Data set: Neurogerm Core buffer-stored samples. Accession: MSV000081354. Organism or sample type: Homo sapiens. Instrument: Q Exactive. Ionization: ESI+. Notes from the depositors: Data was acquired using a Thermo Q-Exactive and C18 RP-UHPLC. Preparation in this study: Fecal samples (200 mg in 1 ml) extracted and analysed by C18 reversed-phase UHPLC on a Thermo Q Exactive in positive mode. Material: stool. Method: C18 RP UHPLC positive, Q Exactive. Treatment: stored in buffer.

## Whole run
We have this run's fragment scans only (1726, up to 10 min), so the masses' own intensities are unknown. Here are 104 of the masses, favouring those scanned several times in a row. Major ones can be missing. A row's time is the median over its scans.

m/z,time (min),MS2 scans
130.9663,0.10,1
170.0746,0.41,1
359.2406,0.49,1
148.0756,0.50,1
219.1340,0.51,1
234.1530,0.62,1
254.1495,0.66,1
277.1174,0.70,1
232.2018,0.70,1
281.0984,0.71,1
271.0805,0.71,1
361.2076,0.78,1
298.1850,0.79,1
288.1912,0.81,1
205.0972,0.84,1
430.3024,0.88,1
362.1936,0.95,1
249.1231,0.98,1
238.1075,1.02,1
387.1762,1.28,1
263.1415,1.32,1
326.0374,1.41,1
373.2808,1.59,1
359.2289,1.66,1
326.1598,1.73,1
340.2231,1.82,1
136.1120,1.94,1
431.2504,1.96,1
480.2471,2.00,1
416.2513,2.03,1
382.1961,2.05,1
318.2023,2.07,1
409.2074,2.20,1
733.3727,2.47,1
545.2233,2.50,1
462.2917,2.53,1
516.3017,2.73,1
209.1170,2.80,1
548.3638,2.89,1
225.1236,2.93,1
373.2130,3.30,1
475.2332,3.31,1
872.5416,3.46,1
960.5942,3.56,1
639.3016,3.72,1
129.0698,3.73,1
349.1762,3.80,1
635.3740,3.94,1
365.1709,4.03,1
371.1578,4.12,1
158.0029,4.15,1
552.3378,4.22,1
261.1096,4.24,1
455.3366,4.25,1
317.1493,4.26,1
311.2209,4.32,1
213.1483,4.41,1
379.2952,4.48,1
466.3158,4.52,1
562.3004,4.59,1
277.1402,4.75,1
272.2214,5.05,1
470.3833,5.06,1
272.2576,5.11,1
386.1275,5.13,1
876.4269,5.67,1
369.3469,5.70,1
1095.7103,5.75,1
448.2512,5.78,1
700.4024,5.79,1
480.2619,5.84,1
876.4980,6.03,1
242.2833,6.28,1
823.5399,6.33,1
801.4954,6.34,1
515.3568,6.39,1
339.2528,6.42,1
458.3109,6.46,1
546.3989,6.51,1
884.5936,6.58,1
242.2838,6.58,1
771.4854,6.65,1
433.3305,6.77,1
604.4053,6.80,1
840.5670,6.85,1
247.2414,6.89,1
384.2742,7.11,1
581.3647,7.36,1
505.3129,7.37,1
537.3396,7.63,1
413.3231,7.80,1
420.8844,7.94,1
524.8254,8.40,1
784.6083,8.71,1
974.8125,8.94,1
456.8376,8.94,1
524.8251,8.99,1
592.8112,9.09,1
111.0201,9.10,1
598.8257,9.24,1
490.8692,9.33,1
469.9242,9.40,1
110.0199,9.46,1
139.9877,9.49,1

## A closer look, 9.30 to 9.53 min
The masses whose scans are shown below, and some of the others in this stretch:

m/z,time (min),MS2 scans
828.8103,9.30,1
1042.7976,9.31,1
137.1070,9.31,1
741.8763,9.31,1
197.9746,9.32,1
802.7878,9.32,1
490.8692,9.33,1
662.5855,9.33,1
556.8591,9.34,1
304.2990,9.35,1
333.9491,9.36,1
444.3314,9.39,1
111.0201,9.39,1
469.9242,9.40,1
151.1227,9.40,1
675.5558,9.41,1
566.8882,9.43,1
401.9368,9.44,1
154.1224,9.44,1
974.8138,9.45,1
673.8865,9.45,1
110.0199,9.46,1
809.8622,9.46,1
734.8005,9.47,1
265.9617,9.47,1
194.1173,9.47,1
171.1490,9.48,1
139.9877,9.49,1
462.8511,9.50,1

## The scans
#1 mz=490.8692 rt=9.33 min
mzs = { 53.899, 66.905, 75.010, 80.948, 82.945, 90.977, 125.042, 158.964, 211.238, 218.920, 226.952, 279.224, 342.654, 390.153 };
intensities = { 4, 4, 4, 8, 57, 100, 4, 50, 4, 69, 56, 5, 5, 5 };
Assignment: Reads as inorganic or metal-containing ion.

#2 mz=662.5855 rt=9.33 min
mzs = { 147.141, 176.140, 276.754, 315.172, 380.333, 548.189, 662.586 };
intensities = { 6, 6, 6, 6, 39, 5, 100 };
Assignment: Best ion formula, uncertain: C45H76NO2+.

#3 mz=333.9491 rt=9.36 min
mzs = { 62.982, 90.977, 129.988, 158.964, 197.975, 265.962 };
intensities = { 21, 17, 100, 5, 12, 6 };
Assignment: Reads as inorganic or metal-containing ion.

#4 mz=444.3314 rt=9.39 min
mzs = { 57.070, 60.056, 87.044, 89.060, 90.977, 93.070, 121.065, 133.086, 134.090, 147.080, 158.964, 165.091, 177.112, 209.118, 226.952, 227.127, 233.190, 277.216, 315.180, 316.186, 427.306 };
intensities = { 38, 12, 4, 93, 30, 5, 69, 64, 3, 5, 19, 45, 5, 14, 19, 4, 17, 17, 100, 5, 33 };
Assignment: [M+NH4]+ of C24H42O6, probably CC(C)(C)CC(C)(C)c1ccc(OCCOCCOCCOCCOCCO)cc1. Likely class: Benzene and substituted derivatives.
Peak assignments: 57.070 C4H9+ (*C(C)(C)C); 93.070 C7H9+; 121.065 C8H9O+; 147.080 C10H11O+; 165.091 C10H13O2+; 209.118 C12H17O3+; 227.127 C12H19O4+; 233.190 C16H25O+ (*CCOc1ccc(C(C)(C)CC(C)(C)C)cc1); 315.180 C16H27O6+ (*c1ccc(OCCOCCOCCOCCOCCO)cc1); 427.306 C24H43O6+
Structure candidates for C24H42O6 [M+NH4]+, most likely first: CC(C)(C)CC(C)(C)c1ccc(OCCOCCOCCOCCOCCO)cc1 (76%); other (24%)

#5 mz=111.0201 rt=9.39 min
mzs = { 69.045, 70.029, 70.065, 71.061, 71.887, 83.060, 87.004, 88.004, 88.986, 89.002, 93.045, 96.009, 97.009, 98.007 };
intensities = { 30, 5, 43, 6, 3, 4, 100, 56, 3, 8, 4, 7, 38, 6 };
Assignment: Formula: undetermined. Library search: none.

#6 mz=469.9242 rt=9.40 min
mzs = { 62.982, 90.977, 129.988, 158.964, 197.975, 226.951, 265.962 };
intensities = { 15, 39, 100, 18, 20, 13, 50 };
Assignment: Reads as inorganic or metal-containing ion.

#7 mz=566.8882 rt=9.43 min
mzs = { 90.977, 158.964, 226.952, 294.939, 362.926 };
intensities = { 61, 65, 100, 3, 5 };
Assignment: Reads as salt cluster ion.

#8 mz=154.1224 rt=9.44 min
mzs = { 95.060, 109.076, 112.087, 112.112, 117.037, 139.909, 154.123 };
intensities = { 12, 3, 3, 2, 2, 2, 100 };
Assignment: Best ion formula, uncertain: C9H16NO+.

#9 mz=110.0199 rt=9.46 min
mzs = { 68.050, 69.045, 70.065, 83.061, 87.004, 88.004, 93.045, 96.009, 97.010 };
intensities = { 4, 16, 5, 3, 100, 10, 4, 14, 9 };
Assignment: Formula: undetermined. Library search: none.

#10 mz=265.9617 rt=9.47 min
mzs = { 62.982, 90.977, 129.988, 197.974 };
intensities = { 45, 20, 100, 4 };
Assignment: Reads as inorganic or metal-containing ion.

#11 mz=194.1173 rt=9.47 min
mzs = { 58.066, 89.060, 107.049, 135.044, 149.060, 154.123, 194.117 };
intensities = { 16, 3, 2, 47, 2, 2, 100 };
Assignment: Tentatively (4-carboxyphenyl)methyl-trimethylazanium, C[N+](C)(C)Cc1ccc(C(=O)O)cc1 (C11H16NO2, [M]+).
Peak assignments: 58.066 C3H8N+; 135.044 C8H7O2+; 149.060 C9H9O2+; 194.117 C11H16NO2+ precursor
Structure candidates for C11H16NO2 [M]+, most likely first: (4-carboxyphenyl)methyl-trimethylazanium, C[N+](C)(C)Cc1ccc(C(=O)O)cc1 (57%); (3-carboxyphenyl)methyl-trimethylazanium, C[N+](C)(C)Cc1cccc(C(=O)O)c1 (6%); other (37%)

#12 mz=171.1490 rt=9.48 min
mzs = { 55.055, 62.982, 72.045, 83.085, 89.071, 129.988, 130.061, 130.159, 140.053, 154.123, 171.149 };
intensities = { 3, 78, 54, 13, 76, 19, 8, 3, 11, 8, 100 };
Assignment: Ion C9H19N2O+, likely [M+H]+ of C9H18N2O; structure open.
Peak assignments: 55.055 C4H7+; 72.045 C3H6NO+; 83.085 C6H11+; 89.071 C3H9N2O+; 154.123 C9H16NO+; 171.149 C9H19N2O+ precursor
Structure candidates for C9H18N2O [M+H]+, most likely first: 3-Cyclohexyl-1,1-dimethylurea, CN(C)C(=O)NC1CCCCC1 (24%); other (76%)

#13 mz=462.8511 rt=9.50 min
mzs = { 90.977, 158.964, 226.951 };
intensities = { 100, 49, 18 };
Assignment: Reads as salt cluster ion (C4H8O10Cl2Na6K+).

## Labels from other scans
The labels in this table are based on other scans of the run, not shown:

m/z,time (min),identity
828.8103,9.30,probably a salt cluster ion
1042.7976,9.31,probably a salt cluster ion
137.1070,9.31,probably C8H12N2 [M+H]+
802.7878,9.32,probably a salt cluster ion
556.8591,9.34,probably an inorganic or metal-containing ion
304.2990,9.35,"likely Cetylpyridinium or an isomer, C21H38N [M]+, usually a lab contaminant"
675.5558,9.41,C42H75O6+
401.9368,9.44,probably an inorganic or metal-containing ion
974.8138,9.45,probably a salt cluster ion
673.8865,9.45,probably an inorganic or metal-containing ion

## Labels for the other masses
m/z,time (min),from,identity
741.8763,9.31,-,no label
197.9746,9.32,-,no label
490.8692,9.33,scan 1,probably an inorganic or metal-containing ion
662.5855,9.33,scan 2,tentatively C45H76NO2+
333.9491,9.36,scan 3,probably an inorganic or metal-containing ion
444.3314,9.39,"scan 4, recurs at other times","likely CC(C)(C)CC(C)(C)c1ccc(OCCOCCOCCOCCOCCO)cc1, C24H42O6 [M+NH4]+, usually a lab contaminant (perhaps background, or a peak's tail)"
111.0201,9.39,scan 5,no label
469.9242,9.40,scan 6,probably an inorganic or metal-containing ion
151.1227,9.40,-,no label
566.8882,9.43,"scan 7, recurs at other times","probably a salt cluster ion (perhaps background, or a peak's tail)"
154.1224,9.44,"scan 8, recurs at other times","tentatively C9H16NO+ (perhaps background, or a peak's tail)"
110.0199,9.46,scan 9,no label
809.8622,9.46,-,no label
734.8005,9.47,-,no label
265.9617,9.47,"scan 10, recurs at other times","probably an inorganic or metal-containing ion (perhaps background, or a peak's tail)"
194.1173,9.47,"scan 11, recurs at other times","tentatively (4-carboxyphenyl)methyl-trimethylazanium, C11H16NO2 [M]+, usually a lab contaminant (perhaps background, or a peak's tail)"
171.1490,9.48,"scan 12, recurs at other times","probably C9H18N2O [M+H]+ (perhaps background, or a peak's tail)"
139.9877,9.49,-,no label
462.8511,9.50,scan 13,probably a salt cluster ion